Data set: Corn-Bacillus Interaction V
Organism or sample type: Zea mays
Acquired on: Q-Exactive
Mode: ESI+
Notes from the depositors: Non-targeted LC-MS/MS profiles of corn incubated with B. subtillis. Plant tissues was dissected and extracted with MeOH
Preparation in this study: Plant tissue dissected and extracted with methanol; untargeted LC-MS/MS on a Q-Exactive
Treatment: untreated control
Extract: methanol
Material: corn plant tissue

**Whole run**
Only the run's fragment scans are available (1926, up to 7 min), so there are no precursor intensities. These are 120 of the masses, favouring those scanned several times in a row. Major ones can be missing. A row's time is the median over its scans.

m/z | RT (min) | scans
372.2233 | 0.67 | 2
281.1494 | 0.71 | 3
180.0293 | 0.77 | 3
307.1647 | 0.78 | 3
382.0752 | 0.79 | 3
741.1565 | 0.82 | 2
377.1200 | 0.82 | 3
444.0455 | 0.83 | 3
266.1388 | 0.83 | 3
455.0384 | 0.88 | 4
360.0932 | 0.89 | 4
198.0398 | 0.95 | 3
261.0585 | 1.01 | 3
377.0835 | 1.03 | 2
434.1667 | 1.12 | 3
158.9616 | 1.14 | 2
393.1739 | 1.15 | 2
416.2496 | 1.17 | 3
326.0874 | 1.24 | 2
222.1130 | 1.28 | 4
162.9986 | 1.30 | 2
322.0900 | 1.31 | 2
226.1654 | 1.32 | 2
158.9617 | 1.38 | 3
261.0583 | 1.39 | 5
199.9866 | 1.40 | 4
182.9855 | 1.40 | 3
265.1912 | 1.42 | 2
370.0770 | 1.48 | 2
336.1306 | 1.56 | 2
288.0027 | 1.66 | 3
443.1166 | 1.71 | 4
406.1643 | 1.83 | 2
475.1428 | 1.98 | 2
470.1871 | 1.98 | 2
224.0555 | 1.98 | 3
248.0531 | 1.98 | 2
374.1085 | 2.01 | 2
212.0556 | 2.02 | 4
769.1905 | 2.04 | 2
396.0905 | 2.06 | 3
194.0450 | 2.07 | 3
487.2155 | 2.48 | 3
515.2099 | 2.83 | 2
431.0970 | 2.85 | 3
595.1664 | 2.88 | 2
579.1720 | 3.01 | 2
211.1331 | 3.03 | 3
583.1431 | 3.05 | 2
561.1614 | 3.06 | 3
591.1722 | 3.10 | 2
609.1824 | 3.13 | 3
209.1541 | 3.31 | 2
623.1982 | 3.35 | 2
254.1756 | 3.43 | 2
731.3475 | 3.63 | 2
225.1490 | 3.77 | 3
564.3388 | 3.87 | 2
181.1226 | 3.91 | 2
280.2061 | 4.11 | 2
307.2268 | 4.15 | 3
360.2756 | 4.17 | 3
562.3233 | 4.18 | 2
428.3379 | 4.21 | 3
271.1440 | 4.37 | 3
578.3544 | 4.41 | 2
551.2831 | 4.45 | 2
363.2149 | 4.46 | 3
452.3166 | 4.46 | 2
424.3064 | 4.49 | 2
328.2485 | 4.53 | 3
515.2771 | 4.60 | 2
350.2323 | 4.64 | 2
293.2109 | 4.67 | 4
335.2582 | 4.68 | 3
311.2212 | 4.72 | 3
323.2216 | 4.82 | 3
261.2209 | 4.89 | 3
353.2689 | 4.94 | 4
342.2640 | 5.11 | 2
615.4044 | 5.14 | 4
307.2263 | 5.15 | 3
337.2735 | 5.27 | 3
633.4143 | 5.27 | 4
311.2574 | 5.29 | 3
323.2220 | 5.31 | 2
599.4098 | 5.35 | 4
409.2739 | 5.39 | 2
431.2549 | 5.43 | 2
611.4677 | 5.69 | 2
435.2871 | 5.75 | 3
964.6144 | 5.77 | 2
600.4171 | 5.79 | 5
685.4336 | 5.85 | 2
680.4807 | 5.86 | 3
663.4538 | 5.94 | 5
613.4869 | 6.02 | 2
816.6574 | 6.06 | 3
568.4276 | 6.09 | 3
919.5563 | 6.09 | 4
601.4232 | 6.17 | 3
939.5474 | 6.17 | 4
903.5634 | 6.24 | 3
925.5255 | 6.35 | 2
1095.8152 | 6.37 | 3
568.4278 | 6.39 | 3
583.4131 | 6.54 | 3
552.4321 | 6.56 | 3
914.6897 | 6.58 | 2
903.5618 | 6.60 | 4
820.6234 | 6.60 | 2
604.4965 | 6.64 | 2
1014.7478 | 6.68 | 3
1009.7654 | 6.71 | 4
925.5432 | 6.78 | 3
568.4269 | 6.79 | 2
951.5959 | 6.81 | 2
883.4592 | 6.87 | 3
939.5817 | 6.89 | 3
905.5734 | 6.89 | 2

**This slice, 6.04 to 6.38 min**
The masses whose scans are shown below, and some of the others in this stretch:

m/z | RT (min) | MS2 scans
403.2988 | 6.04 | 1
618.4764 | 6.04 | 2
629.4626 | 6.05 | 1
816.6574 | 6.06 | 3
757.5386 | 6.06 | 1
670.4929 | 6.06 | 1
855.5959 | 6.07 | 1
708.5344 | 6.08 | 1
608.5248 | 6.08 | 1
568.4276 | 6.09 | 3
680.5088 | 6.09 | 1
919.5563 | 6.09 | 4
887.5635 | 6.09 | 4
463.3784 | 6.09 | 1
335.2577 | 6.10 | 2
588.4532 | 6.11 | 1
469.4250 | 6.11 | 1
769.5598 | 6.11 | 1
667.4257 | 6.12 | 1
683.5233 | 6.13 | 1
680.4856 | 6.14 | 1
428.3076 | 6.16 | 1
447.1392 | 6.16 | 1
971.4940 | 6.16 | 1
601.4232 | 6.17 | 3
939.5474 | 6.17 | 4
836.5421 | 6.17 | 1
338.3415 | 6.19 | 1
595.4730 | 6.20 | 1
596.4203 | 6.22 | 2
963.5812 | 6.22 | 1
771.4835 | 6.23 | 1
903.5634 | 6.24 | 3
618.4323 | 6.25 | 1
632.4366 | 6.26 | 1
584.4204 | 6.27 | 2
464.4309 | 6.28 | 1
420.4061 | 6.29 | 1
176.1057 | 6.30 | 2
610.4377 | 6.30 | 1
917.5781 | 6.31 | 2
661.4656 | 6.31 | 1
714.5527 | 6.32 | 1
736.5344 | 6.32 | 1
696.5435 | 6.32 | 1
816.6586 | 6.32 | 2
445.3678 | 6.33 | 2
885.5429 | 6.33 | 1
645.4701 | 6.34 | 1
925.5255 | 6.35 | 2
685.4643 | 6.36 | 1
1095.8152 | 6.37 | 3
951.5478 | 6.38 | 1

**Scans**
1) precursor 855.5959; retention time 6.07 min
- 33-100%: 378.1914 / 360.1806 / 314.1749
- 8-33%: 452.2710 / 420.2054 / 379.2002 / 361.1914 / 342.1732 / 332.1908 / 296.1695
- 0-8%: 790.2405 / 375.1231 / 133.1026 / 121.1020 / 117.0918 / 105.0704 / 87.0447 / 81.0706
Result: Fragments with one fitting formula: 117.0918 C6H13O2+, 105.0704 C8H9+, 87.0447 C4H7O2+, 81.0706 C6H9+. No confident formula. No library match.

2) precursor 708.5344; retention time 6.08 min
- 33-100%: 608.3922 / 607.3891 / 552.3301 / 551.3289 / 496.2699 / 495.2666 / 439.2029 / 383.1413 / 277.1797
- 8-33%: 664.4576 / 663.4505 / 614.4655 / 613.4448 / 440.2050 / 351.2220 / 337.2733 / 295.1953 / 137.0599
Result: No confident formula. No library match.

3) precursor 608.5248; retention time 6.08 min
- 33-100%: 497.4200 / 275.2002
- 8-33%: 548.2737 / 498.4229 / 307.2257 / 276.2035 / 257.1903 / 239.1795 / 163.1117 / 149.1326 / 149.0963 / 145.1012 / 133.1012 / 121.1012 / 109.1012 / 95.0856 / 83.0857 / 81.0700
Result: Likely formula C37H66O5 ([M+NH4]+, ion C37H70NO5+).
Peak formulas, by exact mass: 81.0700 C6H9+; 83.0857 C6H11+; 95.0856 C7H11+; 109.1012 C8H13+; 133.1012 C10H13+; 145.1012 C11H13+; 149.0963 C10H13O+; 149.1326 C11H17+; 163.1117 C11H15O+; 239.1795 C18H23+; 257.1903 C18H25O+; 275.2002 C18H27O2+; 307.2257 C19H31O3+; 497.4200 C30H57O5+

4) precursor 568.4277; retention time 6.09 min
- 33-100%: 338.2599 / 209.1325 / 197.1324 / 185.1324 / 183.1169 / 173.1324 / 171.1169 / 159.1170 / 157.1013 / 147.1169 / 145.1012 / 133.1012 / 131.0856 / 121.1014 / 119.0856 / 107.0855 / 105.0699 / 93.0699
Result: Fragments with one fitting formula: 173.1324 C13H17+, 171.1169 C13H15+, 159.1170 C12H15+, 157.1013 C12H13+, 147.1169 C11H15+, 145.1012 C11H13+, 133.1012 C10H13+, 131.0856 C10H11+, 119.0856 C9H11+, 107.0855 C8H11+, 105.0699 C8H9+, 93.0699 C7H9+. Tentative formulas, best first: C36H59NO2P+ 0.12. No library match.

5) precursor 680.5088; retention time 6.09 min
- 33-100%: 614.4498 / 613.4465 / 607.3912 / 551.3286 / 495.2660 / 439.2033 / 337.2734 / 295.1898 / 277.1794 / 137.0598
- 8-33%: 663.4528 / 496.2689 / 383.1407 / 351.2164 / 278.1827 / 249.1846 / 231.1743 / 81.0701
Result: Likely formula C39H66O8 ([M+NH4]+, ion C39H70NO8+).
Peak formulas, by exact mass: 81.0701 C6H9+; 137.0598 C8H9O2+; 231.1743 C16H23O+; 249.1846 C16H25O2+; 277.1794 C17H25O3+; 295.1898 C17H27O4+; 337.2734 C21H37O3+; 351.2164 C20H31O5+; 613.4465 C38H61O6+

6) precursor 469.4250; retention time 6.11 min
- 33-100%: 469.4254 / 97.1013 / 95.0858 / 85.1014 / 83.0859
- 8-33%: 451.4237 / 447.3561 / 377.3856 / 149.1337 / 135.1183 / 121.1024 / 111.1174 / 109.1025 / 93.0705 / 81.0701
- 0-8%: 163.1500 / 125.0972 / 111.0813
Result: A weak lead: MG 26:1, C29H56O4, [M+H]+.
Peak formulas, by exact mass: 81.0701 C6H9+; 83.0859 C6H11+; 85.1014 C6H13+; 93.0705 C7H9+; 95.0858 C7H11+; 97.1013 C7H13+; 111.0813 C7H11O+; 111.1174 C8H15+; 125.0972 C8H13O+; 469.4254 C29H57O4+ (precursor)

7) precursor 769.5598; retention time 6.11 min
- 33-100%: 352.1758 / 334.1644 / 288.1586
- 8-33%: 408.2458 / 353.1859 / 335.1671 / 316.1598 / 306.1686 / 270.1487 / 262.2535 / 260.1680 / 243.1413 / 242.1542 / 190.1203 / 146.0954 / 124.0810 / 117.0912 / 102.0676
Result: Fragments with one fitting formula: 117.0912 C6H13O2+. No confident formula. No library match.

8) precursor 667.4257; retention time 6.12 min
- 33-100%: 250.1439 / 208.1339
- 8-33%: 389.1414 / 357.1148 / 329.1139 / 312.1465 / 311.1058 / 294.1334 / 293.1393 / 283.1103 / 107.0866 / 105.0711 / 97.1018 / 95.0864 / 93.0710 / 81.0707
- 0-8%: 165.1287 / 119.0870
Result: Fragments with one fitting formula: 97.1018 C7H13+, 95.0864 C7H11+, 81.0707 C6H9+. No confident formula. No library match.

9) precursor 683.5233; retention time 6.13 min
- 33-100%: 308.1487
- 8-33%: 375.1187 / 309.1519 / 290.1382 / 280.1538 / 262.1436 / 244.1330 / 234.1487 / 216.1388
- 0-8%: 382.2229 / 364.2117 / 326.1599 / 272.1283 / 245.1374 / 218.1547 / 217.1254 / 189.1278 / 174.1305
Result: Ion formula probably C38H71N2O8+.
Peak formulas, by exact mass: 189.1278 C13H17O+; 216.1388 C14H18NO+; 218.1547 C14H20NO+; 234.1487 C14H20NO2+; 244.1330 C15H18NO2+; 262.1436 C15H20NO3+; 272.1283 C16H18NO3+; 280.1538 C15H22NO4+; 290.1382 C16H20NO4+; 308.1487 C16H22NO5+; 326.1599 C16H24NO6+; 364.2117 C20H30NO5+

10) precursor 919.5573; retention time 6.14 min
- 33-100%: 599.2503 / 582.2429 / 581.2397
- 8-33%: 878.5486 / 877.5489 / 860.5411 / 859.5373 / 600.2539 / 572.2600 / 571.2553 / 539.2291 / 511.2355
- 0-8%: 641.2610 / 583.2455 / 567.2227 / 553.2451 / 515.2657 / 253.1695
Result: Ion formula probably C55H75N4O8+. This scan alone may not settle the call.
Peak formulas, by exact mass: 253.1695 C17H21N2+; 539.2291 C31H31N4O5+; 553.2451 C32H33N4O5+; 567.2227 C32H31N4O6+; 571.2553 C32H35N4O6+; 581.2397 C33H33N4O6+; 599.2503 C33H35N4O7+; 641.2610 C35H37N4O8+; 859.5373 C53H71N4O6+; 860.5411 C53H72N4O6+•; 877.5489 C53H73N4O7+

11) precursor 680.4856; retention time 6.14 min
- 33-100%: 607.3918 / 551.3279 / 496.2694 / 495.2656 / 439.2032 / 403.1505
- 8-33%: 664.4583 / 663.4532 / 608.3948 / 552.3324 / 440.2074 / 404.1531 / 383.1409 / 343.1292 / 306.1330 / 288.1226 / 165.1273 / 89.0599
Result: Fragments with one fitting formula: 89.0599 C4H9O2+. No confident formula. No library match.

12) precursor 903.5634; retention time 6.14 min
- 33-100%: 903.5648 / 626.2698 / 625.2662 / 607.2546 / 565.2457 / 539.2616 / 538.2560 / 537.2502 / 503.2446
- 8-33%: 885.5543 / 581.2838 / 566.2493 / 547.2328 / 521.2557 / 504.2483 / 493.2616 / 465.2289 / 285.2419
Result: Ion formula probably C55H75N4O7+. Another ion of the same compound would help confirm this.
Peak formulas, by exact mass: 285.2419 C17H33O3+; 537.2502 C32H33N4O4+; 538.2560 C29H36N3O7+; 547.2328 C33H31N4O4+; 565.2457 C33H33N4O5+; 607.2546 C35H35N4O6+; 625.2662 C35H37N4O7+; 885.5543 C55H73N4O6+; 903.5648 C55H75N4O7+ (precursor)

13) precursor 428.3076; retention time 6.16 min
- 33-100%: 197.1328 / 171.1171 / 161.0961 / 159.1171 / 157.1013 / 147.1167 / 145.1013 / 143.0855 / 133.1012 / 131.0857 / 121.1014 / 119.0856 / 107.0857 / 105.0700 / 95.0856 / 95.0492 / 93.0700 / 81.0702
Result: Fragments with one fitting formula: 171.1171 C13H15+, 159.1171 C12H15+, 157.1013 C12H13+, 147.1167 C11H15+, 145.1013 C11H13+, 143.0855 C11H11+, 133.1012 C10H13+, 131.0857 C10H11+, 119.0856 C9H11+, 107.0857 C8H11+, 105.0700 C8H9+, 95.0856 C7H11+, 95.0492 C6H7O+, 93.0700 C7H9+, 81.0702 C6H9+. No confident formula. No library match.

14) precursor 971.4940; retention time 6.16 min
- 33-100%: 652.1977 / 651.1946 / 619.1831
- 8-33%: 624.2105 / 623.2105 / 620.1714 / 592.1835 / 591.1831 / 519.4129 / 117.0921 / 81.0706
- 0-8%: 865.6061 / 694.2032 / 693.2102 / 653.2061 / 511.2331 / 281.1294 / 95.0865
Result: Fragments with one fitting formula: 95.0865 C7H11+, 81.0706 C6H9+. No confident formula. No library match.

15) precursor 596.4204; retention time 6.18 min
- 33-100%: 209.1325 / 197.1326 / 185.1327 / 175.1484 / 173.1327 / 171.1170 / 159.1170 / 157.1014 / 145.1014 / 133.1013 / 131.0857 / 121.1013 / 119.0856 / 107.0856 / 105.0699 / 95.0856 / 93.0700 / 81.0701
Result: Fragments with one fitting formula: 173.1327 C13H17+, 171.1170 C13H15+, 159.1170 C12H15+, 157.1014 C12H13+, 145.1014 C11H13+, 133.1013 C10H13+, 131.0857 C10H11+, 119.0856 C9H11+, 107.0856 C8H11+, 105.0699 C8H9+, 95.0856 C7H11+, 93.0700 C7H9+, 81.0701 C6H9+. No confident formula. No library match.

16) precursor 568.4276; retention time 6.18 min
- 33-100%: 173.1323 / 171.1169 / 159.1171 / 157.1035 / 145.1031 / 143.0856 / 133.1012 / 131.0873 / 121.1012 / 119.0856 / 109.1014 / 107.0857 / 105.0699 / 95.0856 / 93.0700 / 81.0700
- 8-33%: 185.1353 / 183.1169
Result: Fragments with one fitting formula: 173.1323 C13H17+, 171.1169 C13H15+, 159.1171 C12H15+, 143.0856 C11H11+, 133.1012 C10H13+, 119.0856 C9H11+, 109.1014 C8H13+, 107.0857 C8H11+, 105.0699 C8H9+, 95.0856 C7H11+, 93.0700 C7H9+, 81.0700 C6H9+. No confident formula. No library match.

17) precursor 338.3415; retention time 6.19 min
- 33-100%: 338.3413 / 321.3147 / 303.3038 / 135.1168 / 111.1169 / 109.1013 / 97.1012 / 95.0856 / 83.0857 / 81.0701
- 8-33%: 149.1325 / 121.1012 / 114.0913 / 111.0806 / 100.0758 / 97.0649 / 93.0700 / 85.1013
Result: Likely formula C22H43NO ([M+H]+, ion C22H44NO+). Likely class: Fatty Acyls.
Peak formulas, by exact mass: 81.0701 C6H9+; 83.0857 C6H11+; 85.1013 C6H13+; 93.0700 C7H9+; 95.0856 C7H11+; 97.0649 C6H9O+; 97.1012 C7H13+; 100.0758 C5H10NO+; 109.1013 C8H13+; 111.0806 C7H11O+; 111.1169 C8H15+; 114.0913 C6H12NO+; 135.1168 C10H15+; 149.1325 C11H17+; 303.3038 C22H39+; 321.3147 C22H41O+; 338.3413 C22H44NO+ (precursor)

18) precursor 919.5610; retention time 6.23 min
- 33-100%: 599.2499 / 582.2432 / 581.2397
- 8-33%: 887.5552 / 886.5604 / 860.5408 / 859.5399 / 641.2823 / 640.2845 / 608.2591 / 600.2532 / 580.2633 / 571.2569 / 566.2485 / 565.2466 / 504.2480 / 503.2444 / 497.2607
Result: Ion formula probably C55H75N4O8+. This scan alone may not settle the call.
Peak formulas, by exact mass: 504.2480 C29H34N3O5+; 565.2466 C33H33N4O5+; 566.2485 C30H36N3O8+; 580.2633 C31H38N3O8+; 581.2397 C33H33N4O6+; 599.2499 C33H35N4O7+; 859.5399 C53H71N4O6+; 860.5408 C53H72N4O6+•

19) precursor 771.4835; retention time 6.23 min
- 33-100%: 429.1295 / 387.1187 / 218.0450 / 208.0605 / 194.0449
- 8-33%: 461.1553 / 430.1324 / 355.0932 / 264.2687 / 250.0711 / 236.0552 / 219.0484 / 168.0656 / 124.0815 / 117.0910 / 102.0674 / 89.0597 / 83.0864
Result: Fragments with one fitting formula: 89.0597 C4H9O2+, 83.0864 C6H11+. No confident formula. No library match.

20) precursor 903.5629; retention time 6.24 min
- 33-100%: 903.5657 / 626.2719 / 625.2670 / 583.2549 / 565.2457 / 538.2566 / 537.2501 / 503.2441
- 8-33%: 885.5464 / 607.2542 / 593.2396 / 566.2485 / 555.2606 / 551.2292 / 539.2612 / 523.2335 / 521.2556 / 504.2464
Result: Ion formula probably C55H75N4O7+. This scan alone may not settle the call.
Peak formulas, by exact mass: 523.2335 C31H31N4O4+; 537.2501 C32H33N4O4+; 551.2292 C32H31N4O5+; 555.2606 C32H35N4O5+; 565.2457 C33H33N4O5+; 583.2549 C33H35N4O6+; 593.2396 C34H33N4O6+; 607.2542 C35H35N4O6+; 625.2670 C35H37N4O7+; 903.5657 C55H75N4O7+ (precursor)

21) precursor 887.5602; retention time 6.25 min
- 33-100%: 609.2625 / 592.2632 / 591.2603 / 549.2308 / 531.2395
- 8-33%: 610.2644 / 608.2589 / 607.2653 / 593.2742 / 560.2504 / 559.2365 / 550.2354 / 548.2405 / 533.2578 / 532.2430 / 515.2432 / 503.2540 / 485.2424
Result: Ion formula probably C55H73N4O6+. What was isolated is the M+2 isotope of that ion.

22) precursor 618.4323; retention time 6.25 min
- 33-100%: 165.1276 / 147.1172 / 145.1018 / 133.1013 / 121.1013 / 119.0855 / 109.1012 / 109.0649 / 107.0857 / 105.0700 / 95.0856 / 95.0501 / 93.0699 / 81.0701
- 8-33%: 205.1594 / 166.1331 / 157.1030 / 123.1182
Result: Fragments with one fitting formula: 165.1276 C11H17O+, 147.1172 C11H15+, 145.1018 C11H13+, 133.1013 C10H13+, 119.0855 C9H11+, 109.1012 C8H13+, 109.0649 C7H9O+, 107.0857 C8H11+, 105.0700 C8H9+, 95.0856 C7H11+, 93.0699 C7H9+, 81.0701 C6H9+. No confident formula. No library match.

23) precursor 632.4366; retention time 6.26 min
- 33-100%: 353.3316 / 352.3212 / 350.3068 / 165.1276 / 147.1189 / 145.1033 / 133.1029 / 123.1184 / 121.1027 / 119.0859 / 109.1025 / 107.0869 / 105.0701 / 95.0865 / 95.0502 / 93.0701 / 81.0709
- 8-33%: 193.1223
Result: Ion formula probably C33H62NO10+.
Peak formulas, by exact mass: 81.0709 C6H9+; 93.0701 C7H9+; 95.0502 C6H7O+; 95.0865 C7H11+; 105.0701 C8H9+; 119.0859 C9H11+; 165.1276 C11H17O+; 193.1223 C12H17O2+; 350.3068 C22H40NO2+; 352.3212 C22H42NO2+

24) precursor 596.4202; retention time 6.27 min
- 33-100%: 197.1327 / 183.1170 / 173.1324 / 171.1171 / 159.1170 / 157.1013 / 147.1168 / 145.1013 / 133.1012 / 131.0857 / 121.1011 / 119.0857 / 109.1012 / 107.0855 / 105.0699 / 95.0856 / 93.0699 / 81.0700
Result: Fragments with one fitting formula: 173.1324 C13H17+, 171.1171 C13H15+, 159.1170 C12H15+, 157.1013 C12H13+, 147.1168 C11H15+, 145.1013 C11H13+, 133.1012 C10H13+, 131.0857 C10H11+, 119.0857 C9H11+, 109.1012 C8H13+, 107.0855 C8H11+, 105.0699 C8H9+, 95.0856 C7H11+, 93.0699 C7H9+, 81.0700 C6H9+. No confident formula. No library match.

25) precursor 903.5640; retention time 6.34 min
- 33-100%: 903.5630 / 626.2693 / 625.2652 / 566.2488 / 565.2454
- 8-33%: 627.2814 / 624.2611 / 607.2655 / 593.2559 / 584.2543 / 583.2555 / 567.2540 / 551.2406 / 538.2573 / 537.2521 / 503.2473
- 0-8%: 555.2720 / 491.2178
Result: Likely formula C55H74N4O7 ([M+H]+, ion C55H75N4O7+). Likely class: Tetrapyrroles and derivatives.
Structure candidates for C55H74N4O7 [M+H]+, most likely first: C=Cc1c(C)c2cc3nc(c4c5nc(cc6[nH]c(cc1[nH]2)c(C)c6CC)C(C)=C5C(=O)OC4(O)C(=O)OC)C(CCC(=O)OCC=C(C)CCCC(C)CCCC(C)CCCC(C)C)C3C 0.14; other 0.86
Peak formulas, by exact mass: 491.2178 C28H31N2O6+; 503.2473 C32H31N4O2+; 537.2521 C32H33N4O4+; 551.2406 C35H35O6+; 555.2720 C35H39O6+; 565.2454 C33H33N4O5+; 583.2555 C33H35N4O6+; 593.2559 C37H37O7+; 624.2611 C35H36N4O7+•; 625.2652 C35H37N4O7+; 627.2814 C35H39N4O7+; 903.5630 C55H75N4O7+ (precursor)

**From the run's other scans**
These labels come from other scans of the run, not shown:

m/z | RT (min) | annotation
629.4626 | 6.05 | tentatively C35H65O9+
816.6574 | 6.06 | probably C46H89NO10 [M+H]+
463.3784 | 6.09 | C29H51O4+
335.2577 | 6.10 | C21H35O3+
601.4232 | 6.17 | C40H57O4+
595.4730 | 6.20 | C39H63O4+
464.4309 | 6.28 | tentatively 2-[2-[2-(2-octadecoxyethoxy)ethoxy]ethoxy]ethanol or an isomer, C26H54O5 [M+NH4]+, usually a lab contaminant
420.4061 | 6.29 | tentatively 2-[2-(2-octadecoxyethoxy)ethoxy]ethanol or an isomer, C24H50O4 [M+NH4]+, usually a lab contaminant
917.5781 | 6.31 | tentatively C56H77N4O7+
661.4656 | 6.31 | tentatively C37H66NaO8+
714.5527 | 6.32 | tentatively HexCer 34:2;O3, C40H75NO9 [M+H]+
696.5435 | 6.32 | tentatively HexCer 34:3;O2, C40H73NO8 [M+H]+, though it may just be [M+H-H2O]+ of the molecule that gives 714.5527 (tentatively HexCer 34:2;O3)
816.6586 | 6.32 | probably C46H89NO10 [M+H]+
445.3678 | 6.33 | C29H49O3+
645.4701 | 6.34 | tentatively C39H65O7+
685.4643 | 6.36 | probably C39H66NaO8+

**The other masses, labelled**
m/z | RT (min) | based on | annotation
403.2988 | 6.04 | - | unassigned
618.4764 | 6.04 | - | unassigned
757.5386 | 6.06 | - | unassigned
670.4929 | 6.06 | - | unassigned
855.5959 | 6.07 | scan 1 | unassigned
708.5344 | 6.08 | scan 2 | unassigned
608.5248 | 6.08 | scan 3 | probably C37H66O5 [M+NH4]+
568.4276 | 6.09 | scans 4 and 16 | unassigned
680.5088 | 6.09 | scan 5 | probably C39H66O8 [M+NH4]+
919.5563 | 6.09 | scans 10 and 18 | tentatively C55H75N4O8+
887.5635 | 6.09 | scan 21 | perhaps an isotope peak of C55H73N4O6+
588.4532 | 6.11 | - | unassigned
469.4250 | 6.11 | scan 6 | tentatively MG 26:1, C29H56O4 [M+H]+
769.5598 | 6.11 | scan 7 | unassigned
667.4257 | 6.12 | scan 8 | unassigned
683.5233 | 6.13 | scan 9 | tentatively C38H71N2O8+
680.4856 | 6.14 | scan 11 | unassigned
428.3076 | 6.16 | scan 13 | unassigned
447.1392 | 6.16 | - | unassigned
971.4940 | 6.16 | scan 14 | unassigned
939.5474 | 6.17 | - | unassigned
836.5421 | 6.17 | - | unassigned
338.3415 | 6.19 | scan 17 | probably C22H43NO [M+H]+
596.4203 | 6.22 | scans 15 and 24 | unassigned
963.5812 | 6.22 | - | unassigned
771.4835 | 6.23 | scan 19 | unassigned
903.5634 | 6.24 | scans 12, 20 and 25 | probably C55H74N4O7 [M+H]+
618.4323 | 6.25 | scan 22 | unassigned
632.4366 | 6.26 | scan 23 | tentatively C33H62NO10+
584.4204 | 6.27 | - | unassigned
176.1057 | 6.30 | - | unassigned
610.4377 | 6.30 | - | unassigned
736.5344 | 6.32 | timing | probably [M+Na]+ of the molecule that gives 714.5527 (tentatively HexCer 34:2;O3)
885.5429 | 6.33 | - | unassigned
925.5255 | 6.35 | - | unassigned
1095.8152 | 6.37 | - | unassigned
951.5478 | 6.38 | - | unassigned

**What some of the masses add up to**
- At 6.32 min, 2 masses probably come from one molecule, tentatively HexCer 34:2;O3 (C40H75NO9): 714.5527 [M+H]+ and 736.5344 [M+Na]+.